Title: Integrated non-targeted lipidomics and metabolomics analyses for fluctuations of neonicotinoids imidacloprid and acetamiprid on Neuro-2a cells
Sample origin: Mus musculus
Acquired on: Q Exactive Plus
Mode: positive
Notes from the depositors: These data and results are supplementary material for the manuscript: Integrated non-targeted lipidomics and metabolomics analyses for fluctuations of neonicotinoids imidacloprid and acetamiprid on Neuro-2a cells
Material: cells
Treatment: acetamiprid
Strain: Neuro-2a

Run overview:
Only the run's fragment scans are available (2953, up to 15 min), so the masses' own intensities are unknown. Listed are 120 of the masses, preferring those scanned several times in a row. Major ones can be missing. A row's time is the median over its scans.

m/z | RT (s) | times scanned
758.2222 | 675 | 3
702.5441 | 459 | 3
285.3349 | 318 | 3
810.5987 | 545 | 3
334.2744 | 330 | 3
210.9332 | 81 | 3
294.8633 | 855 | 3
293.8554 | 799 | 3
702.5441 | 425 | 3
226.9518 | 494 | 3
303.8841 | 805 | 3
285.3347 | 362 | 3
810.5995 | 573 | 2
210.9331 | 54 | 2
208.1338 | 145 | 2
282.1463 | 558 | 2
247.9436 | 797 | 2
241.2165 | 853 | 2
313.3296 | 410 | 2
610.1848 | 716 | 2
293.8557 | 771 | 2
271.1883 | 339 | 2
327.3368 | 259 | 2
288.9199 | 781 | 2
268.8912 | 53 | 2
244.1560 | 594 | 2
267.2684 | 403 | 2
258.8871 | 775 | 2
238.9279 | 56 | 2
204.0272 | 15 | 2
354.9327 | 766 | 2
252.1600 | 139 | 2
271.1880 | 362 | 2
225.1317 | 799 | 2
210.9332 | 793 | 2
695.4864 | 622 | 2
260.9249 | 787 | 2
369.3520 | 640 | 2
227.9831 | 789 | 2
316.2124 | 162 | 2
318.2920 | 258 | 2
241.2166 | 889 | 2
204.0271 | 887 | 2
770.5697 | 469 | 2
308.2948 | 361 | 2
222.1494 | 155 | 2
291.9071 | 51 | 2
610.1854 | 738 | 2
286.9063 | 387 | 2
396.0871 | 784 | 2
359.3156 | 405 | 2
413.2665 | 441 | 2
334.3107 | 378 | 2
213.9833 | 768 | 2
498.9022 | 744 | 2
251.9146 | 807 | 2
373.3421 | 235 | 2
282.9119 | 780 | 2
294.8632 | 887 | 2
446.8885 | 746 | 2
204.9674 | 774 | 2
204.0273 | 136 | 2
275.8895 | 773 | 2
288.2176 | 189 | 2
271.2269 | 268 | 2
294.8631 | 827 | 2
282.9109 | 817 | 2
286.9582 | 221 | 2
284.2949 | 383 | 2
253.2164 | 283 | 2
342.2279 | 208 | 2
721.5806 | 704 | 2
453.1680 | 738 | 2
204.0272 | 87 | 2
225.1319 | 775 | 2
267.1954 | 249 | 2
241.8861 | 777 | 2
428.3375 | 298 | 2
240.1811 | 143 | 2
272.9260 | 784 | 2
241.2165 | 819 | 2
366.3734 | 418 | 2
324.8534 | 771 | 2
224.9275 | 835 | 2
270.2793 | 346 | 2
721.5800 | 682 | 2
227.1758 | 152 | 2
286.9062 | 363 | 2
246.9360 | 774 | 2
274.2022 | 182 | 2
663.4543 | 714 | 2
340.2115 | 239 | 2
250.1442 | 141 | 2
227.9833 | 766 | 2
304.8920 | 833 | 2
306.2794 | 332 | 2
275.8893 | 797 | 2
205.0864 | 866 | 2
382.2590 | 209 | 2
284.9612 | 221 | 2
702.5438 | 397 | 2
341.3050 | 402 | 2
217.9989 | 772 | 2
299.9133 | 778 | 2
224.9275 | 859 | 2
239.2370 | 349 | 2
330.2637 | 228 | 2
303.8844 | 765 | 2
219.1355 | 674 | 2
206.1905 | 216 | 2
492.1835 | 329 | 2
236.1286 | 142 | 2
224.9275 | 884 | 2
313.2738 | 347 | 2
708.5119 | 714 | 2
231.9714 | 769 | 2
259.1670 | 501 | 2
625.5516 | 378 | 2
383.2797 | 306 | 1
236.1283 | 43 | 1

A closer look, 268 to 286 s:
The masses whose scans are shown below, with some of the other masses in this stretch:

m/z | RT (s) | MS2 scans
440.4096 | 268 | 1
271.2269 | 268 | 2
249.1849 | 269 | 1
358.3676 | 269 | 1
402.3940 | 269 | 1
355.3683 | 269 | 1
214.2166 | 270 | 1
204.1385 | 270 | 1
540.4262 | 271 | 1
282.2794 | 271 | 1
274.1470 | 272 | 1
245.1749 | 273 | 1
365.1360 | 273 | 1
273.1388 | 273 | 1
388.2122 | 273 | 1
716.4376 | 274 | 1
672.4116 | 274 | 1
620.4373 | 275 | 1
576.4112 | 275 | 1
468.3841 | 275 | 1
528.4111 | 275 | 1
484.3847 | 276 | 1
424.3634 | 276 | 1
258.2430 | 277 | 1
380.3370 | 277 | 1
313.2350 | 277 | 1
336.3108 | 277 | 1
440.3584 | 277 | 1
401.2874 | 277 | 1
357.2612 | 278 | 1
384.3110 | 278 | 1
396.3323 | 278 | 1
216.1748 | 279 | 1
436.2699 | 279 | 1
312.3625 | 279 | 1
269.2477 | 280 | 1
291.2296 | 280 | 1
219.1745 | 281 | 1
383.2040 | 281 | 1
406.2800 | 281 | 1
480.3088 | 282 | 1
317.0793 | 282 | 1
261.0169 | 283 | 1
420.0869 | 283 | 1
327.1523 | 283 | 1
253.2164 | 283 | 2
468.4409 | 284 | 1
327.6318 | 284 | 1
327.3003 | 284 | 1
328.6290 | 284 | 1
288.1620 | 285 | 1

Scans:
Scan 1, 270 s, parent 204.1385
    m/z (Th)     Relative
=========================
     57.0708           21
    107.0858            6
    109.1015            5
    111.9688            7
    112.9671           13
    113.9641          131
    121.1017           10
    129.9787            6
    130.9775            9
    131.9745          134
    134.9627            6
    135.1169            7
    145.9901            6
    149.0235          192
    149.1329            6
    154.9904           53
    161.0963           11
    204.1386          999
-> Fragments with one fitting formula: 121.1017 C9H13+, 57.0708 C4H9+.

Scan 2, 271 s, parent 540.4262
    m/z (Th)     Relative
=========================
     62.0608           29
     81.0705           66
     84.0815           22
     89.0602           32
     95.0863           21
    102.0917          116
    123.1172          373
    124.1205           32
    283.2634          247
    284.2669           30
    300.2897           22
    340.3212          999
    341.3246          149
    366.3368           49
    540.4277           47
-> Ion C31H58NO6+, likely [M+H]+ of C31H57NO6; structure open. Class: Fatty Acyls.
Annotated peaks: m/z 540.4277 C31H58NO6+ (precursor); m/z 366.3368 C23H44NO2+; m/z 340.3212 C21H42NO2+; m/z 283.2634 C18H35O2+; m/z 123.1172 C9H15+; m/z 102.0917 C5H12NO+; m/z 81.0705 C6H9+
Ranked candidates for C31H57NO6 [M+H]+: CCCCCCCCCCCCCCCC(=O)OCCN1C(C)(C)CC(OC(=O)CCC(=O)O)CC1(C)C (in silico), p=23%; not listed, p=77%

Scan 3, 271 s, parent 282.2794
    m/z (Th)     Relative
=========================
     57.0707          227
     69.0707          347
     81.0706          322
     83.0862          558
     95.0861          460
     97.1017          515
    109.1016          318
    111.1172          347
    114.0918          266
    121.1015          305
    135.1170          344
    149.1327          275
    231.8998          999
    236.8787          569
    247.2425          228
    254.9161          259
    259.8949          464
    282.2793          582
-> Ion formula C18H36NO+; adduct and structure open.
Annotated peaks: m/z 282.2793 C18H36NO+ (precursor); m/z 247.2425 C18H31+; m/z 149.1327 C11H17+; m/z 135.1170 C10H15+; m/z 121.1015 C9H13+; m/z 114.0918 C6H12NO+; m/z 111.1172 C8H15+; m/z 109.1016 C8H13+; m/z 97.1017 C7H13+; m/z 95.0861 C7H11+; m/z 83.0862 C6H11+; m/z 81.0706 C6H9+; m/z 69.0707 C5H9+; m/z 57.0707 C4H9+

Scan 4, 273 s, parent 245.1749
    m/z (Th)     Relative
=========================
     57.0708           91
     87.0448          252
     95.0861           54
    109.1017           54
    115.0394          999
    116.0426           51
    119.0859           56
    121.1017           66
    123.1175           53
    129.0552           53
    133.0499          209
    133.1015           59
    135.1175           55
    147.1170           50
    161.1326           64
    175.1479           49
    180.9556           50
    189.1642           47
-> Ion C13H25O4+, likely [M+H]+ of C13H24O4; structure open.
Annotated peaks: m/z 161.1326 C12H17+; m/z 147.1170 C11H15+; m/z 135.1175 C10H15+; m/z 133.1015 C10H13+; m/z 133.0499 C5H9O4+; m/z 129.0552 C6H9O3+; m/z 123.1175 C9H15+; m/z 121.1017 C9H13+; m/z 119.0859 C9H11+; m/z 115.0394 C5H7O3+; m/z 109.1017 C8H13+; m/z 95.0861 C7H11+; m/z 87.0448 C4H7O2+; m/z 57.0708 C4H9+

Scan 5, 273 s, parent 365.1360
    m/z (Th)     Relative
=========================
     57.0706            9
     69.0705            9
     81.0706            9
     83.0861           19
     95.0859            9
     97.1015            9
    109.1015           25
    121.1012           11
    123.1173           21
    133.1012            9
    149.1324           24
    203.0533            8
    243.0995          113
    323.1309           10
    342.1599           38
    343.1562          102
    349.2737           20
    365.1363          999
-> Ion C20H22NaO5+, likely [M+Na]+ of C20H22O5; structure open.
Annotated peaks: m/z 365.1363 C20H22NaO5+ (precursor); m/z 243.0995 C13H16NaO3+; m/z 149.1324 C11H17+; m/z 133.1012 C10H13+; m/z 123.1173 C9H15+; m/z 121.1012 C9H13+; m/z 109.1015 C8H13+; m/z 97.1015 C7H13+; m/z 95.0859 C7H11+; m/z 83.0861 C6H11+; m/z 81.0706 C6H9+; m/z 69.0705 C5H9+; m/z 57.0706 C4H9+

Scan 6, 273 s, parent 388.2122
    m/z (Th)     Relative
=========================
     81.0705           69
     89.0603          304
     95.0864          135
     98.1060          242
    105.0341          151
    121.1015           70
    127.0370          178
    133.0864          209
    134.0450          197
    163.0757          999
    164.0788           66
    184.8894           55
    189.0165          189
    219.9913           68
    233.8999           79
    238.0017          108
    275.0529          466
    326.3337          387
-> Ion C22H30NO5+, likely [M+NH4]+ of C22H26O5; structure open.
Annotated peaks: m/z 163.0757 C10H11O2+; m/z 121.1015 C9H13+; m/z 105.0341 C7H5O+; m/z 95.0864 C7H11+; m/z 81.0705 C6H9+

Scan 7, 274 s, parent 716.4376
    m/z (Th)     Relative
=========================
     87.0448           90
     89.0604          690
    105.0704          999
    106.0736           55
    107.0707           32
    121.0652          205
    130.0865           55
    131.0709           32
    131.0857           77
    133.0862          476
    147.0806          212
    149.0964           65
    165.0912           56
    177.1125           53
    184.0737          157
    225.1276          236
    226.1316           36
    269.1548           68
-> Tentative composition C40H62NO10+.
Annotated peaks: m/z 269.1548 C18H21O2+; m/z 225.1276 C16H17O+; m/z 165.0912 C10H13O2+; m/z 149.0964 C10H13O+; m/z 147.0806 C10H11O+; m/z 131.0857 C10H11+; m/z 121.0652 C8H9O+; m/z 105.0704 C8H9+; m/z 87.0448 C4H7O2+

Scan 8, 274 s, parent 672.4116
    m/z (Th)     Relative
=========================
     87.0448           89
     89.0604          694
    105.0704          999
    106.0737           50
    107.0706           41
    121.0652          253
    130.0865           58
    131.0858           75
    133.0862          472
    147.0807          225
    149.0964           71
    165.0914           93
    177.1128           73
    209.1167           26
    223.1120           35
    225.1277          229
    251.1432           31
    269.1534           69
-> Tentative formulas, best first: C38H58NO9+, score 0.58. Under C38H58NO9+: peaks explained: 269.1534 C18H21O2+, 225.1277 C16H17O+, 165.0914 C10H13O2+, 149.0964 C10H13O+, 147.0807 C10H11O+, 131.0858 C10H11+, 130.0865 C6H12NO2+, 121.0652 C8H9O+, 107.0706 C4H11O3+, 105.0704 C8H9+, 87.0448 C4H7O2+.

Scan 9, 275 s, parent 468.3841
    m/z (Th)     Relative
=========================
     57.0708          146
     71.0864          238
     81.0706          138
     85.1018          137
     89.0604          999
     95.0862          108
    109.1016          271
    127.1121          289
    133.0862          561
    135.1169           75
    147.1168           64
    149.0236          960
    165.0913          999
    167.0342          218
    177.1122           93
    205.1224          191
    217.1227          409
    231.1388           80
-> Fragments with one fitting formula: 147.1168 C11H15+, 135.1169 C10H15+, 109.1016 C8H13+, 95.0862 C7H11+, 89.0604 C4H9O2+, 85.1018 C6H13+, 81.0706 C6H9+, 71.0864 C5H11+, 57.0708 C4H9+. Commonly read as 89.0604 (polyethylene glycol unit), though other structures fit.

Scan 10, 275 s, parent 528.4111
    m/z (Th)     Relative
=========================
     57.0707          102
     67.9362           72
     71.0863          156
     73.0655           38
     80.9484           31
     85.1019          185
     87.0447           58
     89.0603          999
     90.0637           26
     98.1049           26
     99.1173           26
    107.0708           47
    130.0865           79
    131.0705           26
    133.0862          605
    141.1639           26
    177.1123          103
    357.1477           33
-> Tentatively CCCCCCCCCCOCCOCCOCCOCCOCCOCCOCCOCCO or a related isomer (C26H54O9, [M+NH4]+). Class: Organooxygen compounds.
Annotated peaks: m/z 177.1123 C8H17O4+; m/z 133.0862 C6H13O3+; m/z 107.0708 C4H11O3+; m/z 89.0603 C4H9O2+; m/z 87.0447 C4H7O2+; m/z 85.1019 C6H13+; m/z 71.0863 C5H11+; m/z 57.0707 C4H9+

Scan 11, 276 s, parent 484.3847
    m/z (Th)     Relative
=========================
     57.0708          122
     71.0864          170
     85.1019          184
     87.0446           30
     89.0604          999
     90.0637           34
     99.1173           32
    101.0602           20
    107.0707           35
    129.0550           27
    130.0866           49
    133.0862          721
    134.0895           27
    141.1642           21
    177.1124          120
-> Tentatively CCCCCCCCCCOCCOCCOCCOCCOCCOCCOCCO or a related isomer (C24H50O8, [M+NH4]+). Class: Organooxygen compounds.
Annotated peaks: m/z 177.1124 C8H17O4+; m/z 133.0862 C6H13O3+; m/z 89.0604 C4H9O2+; m/z 85.1019 C6H13+; m/z 71.0864 C5H11+; m/z 57.0708 C4H9+

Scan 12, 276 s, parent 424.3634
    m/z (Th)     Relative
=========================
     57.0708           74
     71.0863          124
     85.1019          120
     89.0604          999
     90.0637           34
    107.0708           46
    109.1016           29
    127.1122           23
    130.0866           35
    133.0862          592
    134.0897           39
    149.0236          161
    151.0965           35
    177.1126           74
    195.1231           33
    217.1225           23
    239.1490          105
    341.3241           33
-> [M+NH4]+ of C22H46O6; probably Laureth-5, CCCCCCCCCCCCOCCOCCOCCOCCOCCO or a near isomer.
Annotated peaks: m/z 239.1490 C10H23O6+; m/z 107.0708 C4H11O3+; m/z 85.1019 C6H13+; m/z 71.0863 C5H11+; m/z 57.0708 C4H9+
Ranked candidates for C22H46O6 [M+NH4]+: Laureth-5, CCCCCCCCCCCCOCCOCCOCCOCCOCCO, p=24%; CCCCCCCCCCC(C)OCCOCCOCCOCCOCCO, p=16%; CCCCCCCCCC(CC)OCCOCCOCCOCCOCCO, p=5%; CCCCCCCC(CCCC)OCCOCCOCCOCCOCCO, p=4%; not listed, p=51%

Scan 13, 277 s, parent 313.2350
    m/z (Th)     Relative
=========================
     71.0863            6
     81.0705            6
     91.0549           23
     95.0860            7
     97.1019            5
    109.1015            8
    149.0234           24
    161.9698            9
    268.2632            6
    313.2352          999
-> Fragments with one fitting formula: 109.1015 C8H13+, 97.1019 C7H13+, 95.0860 C7H11+, 91.0549 C7H7+, 81.0705 C6H9+, 71.0863 C5H11+. Commonly read as 91.0549 (benzyl or tropylium), though other structures fit.

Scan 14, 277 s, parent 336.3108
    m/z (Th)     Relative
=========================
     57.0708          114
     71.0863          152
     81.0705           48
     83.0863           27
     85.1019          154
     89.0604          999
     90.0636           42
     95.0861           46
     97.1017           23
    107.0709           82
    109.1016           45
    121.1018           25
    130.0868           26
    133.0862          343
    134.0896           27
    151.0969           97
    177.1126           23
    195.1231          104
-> [M+NH4]+ of C18H38O4; probably Triethylene Glycol Monododecyl Ether, CCCCCCCCCCCCOCCOCCOCCO or a near isomer.
Annotated peaks: m/z 151.0969 C6H15O4+; m/z 109.1016 C8H13+; m/z 107.0709 C4H11O3+; m/z 95.0861 C7H11+; m/z 85.1019 C6H13+; m/z 81.0705 C6H9+; m/z 71.0863 C5H11+; m/z 57.0708 C4H9+

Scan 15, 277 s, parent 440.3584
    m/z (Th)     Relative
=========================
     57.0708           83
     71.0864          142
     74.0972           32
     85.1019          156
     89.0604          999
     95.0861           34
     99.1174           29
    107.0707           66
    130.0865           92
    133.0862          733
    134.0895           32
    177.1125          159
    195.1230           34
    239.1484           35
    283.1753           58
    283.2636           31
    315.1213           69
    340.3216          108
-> Tentatively CCCCCCCCCCOCCOCCOCCOCCOCCOCCO or a related isomer (C22H46O7, [M+NH4]+). Class: Organooxygen compounds.
Annotated peaks: m/z 340.3216 C21H42NO2+; m/z 283.1753 C12H27O7+; m/z 177.1125 C8H17O4+; m/z 133.0862 C6H13O3+; m/z 107.0707 C4H11O3+; m/z 89.0604 C4H9O2+; m/z 85.1019 C6H13+; m/z 71.0864 C5H11+; m/z 57.0708 C4H9+

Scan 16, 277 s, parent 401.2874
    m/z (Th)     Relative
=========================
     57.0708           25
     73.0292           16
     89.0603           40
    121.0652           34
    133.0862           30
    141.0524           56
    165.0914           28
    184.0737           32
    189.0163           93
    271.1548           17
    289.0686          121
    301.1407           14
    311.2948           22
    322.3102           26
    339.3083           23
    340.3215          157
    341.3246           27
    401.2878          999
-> Ion formula C20H42NaO6+; adduct and structure open. This ion alone may not settle the call.

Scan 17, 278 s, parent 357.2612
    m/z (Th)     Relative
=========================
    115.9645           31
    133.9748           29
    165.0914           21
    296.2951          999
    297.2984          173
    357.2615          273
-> Ion formula C18H38NaO5+; adduct and structure open. This ion alone may not settle the call. Some main peaks are unassigned, so the spectrum may be mixed.

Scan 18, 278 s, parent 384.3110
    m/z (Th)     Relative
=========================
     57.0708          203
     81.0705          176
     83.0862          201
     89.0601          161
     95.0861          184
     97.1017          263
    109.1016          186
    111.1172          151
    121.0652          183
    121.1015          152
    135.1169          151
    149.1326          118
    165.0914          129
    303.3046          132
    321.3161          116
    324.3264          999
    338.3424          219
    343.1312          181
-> Tentative composition C22H42NO4+.
Annotated peaks: m/z 165.0914 C10H13O2+; m/z 149.1326 C11H17+; m/z 135.1169 C10H15+; m/z 121.1015 C9H13+; m/z 121.0652 C8H9O+; m/z 111.1172 C8H15+; m/z 109.1016 C8H13+; m/z 97.1017 C7H13+; m/z 95.0861 C7H11+; m/z 83.0862 C6H11+; m/z 81.0705 C6H9+; m/z 57.0708 C4H9+

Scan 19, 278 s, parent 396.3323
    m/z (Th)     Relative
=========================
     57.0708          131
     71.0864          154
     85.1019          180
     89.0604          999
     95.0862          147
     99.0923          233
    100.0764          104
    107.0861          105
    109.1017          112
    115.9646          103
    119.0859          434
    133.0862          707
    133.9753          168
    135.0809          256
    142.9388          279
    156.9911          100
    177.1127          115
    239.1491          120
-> Tentative composition C20H46NO6+. The call may need more than this one scan.
Annotated peaks: m/z 239.1491 C10H23O6+; m/z 177.1127 C8H17O4+; m/z 135.0809 C9H11O+; m/z 133.0862 C6H13O3+; m/z 119.0859 C9H11+; m/z 109.1017 C8H13+; m/z 107.0861 C8H11+; m/z 95.0862 C7H11+; m/z 89.0604 C4H9O2+; m/z 85.1019 C6H13+; m/z 71.0864 C5H11+; m/z 57.0708 C4H9+
Ranked candidates for C20H42O6 [M+NH4]+: 2-[2-[2-[2-(2-decoxyethoxy)ethoxy]ethoxy]ethoxy]ethanol, CCCCCCCCCCOCCOCCOCCOCCOCCO, p=30%; CCCCC(C)CCCCOCCOCCOCCOCCOCCO, p=3%; not listed, p=67%

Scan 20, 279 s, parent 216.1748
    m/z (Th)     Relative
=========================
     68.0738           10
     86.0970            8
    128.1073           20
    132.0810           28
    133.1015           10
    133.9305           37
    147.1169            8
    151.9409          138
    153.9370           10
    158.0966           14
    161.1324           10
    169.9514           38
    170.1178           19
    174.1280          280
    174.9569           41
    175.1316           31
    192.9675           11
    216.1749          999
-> Ion C15H22N+, likely [M+H]+ of C15H21N; structure open.
Annotated peaks: m/z 216.1749 C15H22N+ (precursor); m/z 174.1280 C12H16N+; m/z 158.0966 C11H12N+; m/z 132.0810 C9H10N+

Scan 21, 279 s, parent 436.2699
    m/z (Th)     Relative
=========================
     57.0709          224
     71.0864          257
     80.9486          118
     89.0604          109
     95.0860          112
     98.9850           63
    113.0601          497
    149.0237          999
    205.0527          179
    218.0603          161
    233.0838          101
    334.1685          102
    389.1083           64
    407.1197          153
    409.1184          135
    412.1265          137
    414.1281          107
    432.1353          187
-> Tentative composition C24H38NO6+.
Annotated peaks: m/z 233.0838 C16H11NO+•; m/z 218.0603 C15H8NO+; m/z 149.0237 C8H5O3+; m/z 113.0601 C6H9O2+; m/z 95.0860 C7H11+; m/z 71.0864 C5H11+; m/z 57.0709 C4H9+

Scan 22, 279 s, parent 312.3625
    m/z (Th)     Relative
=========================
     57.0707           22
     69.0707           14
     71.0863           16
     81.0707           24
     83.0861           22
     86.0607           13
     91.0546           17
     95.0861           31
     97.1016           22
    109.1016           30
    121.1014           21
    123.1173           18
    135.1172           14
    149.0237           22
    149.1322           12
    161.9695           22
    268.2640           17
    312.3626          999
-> Tentative composition C21H46N+.

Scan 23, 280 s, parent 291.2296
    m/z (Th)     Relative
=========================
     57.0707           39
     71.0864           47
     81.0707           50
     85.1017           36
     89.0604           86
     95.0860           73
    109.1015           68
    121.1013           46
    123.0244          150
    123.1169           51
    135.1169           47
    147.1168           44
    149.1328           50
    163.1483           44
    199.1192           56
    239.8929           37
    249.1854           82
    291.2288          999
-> Fragments with one fitting formula: 123.1169 C9H15+, 109.1015 C8H13+, 95.0860 C7H11+, 89.0604 C4H9O2+, 85.1017 C6H13+, 81.0707 C6H9+, 71.0864 C5H11+, 57.0707 C4H9+. Commonly read as 89.0604 (polyethylene glycol unit), though other structures fit.

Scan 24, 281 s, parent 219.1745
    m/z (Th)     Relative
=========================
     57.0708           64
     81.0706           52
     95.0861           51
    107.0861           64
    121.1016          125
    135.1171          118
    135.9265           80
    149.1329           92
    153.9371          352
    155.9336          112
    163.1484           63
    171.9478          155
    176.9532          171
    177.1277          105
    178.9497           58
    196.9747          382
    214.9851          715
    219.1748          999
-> Ion formula C15H23O+; adduct and structure open. Some main peaks are unassigned, so the spectrum may be mixed.

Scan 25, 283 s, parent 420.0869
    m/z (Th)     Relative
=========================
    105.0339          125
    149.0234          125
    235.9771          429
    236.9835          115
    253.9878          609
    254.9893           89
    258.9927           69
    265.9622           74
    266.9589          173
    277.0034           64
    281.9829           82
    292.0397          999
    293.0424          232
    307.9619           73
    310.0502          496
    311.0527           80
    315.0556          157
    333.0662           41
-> Unassigned.

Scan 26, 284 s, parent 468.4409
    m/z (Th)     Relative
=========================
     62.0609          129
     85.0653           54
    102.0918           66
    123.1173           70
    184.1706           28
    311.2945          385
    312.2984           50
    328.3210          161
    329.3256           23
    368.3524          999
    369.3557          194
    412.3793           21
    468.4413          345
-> [M+H]+ of C29H57NO3; probably CCCCCCCCCCCCCCCCCC(=O)OCCN1C(C)(C)CC(O)CC1(C)C or a near isomer.
Annotated peaks: m/z 468.4413 C29H58NO3+ (precursor); m/z 368.3524 C23H46NO2+; m/z 328.3210 C20H42NO2+; m/z 311.2945 C20H39O2+; m/z 123.1173 C9H15+; m/z 102.0918 C5H12NO+; m/z 85.0653 C5H9O+; m/z 62.0609 C2H8NO+

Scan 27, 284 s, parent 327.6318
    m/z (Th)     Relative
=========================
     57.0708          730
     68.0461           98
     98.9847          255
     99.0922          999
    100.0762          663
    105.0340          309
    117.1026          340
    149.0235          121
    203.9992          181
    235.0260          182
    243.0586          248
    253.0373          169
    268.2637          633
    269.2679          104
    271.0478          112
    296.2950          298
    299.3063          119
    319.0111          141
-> Fragments with one fitting formula: 117.1026 C5H13N2O+, 100.0762 C5H10NO+, 99.0922 C5H11N2+, 57.0708 C4H9+.

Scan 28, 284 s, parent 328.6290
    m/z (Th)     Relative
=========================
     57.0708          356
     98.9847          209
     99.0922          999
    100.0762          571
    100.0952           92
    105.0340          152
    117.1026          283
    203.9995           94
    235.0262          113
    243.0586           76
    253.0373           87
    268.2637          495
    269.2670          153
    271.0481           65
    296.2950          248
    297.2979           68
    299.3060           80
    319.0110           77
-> Fragments with one fitting formula: 117.1026 C5H13N2O+, 100.0762 C5H10NO+, 99.0922 C5H11N2+, 57.0708 C4H9+.

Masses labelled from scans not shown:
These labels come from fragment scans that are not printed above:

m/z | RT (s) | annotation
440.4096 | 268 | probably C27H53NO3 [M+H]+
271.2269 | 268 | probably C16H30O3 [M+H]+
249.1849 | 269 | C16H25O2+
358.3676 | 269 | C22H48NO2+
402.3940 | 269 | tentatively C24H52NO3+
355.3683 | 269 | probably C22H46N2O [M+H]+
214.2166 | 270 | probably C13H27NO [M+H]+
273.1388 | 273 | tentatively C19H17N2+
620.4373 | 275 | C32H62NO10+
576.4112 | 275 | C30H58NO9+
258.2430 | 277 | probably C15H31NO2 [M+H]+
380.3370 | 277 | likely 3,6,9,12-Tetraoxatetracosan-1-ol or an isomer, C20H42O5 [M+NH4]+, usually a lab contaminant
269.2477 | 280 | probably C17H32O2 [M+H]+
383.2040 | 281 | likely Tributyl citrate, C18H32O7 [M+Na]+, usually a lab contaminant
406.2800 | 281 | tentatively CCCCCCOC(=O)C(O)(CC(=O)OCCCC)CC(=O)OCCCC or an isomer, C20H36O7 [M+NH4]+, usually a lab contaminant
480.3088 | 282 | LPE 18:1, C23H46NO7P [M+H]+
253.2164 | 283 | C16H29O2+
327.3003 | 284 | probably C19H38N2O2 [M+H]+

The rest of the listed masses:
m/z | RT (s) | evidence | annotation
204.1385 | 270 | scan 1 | unknown
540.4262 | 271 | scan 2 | probably C31H57NO6 [M+H]+
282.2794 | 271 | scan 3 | C18H36NO+
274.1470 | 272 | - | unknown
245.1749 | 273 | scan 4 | probably C13H24O4 [M+H]+
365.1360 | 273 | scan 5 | probably C20H22O5 [M+Na]+
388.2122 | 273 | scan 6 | probably C22H26O5 [M+NH4]+
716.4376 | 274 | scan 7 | tentatively C40H62NO10+
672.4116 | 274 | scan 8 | unknown
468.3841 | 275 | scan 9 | unknown
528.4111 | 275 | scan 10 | tentatively CCCCCCCCCCOCCOCCOCCOCCOCCOCCOCCOCCO or an isomer, C26H54O9 [M+NH4]+, usually a lab contaminant
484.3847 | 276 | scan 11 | tentatively CCCCCCCCCCOCCOCCOCCOCCOCCOCCOCCO or an isomer, C24H50O8 [M+NH4]+, usually a lab contaminant
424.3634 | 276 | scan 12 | likely Laureth-5 or an isomer, C22H46O6 [M+NH4]+, usually a lab contaminant
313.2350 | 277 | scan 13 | unknown
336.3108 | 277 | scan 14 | likely Triethylene Glycol Monododecyl Ether or an isomer, C18H38O4 [M+NH4]+, usually a lab contaminant
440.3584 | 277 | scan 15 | tentatively CCCCCCCCCCOCCOCCOCCOCCOCCOCCO or an isomer, C22H46O7 [M+NH4]+, usually a lab contaminant
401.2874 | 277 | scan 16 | probably C20H42NaO6+
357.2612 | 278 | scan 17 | probably C18H38NaO5+ (the spectrum may be mixed)
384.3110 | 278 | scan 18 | tentatively C22H42NO4+
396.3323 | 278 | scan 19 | tentatively C20H46NO6+
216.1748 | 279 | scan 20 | probably C15H21N [M+H]+
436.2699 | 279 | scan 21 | tentatively C24H38NO6+
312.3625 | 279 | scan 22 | tentatively C21H46N+
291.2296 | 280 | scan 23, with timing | probably [M+Na]+ of the molecule that gives 269.2477 (C17H32O2)
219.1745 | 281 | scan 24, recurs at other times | probably C15H23O+ (the spectrum may be mixed) (perhaps background, or a peak's tail)
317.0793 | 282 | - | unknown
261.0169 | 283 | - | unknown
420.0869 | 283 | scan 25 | unknown
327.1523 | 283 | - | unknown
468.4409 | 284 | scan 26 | likely CCCCCCCCCCCCCCCCCC(=O)OCCN1C(C)(C)CC(O)CC1(C)C or an isomer, C29H57NO3 [M+H]+, usually a lab contaminant
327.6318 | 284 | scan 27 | unknown
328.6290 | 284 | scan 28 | unknown
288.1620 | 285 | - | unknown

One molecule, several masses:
- At 280 s, 2 masses probably come from one molecule, C17H32O2: 269.2477 [M+H]+ and 291.2296 [M+Na]+.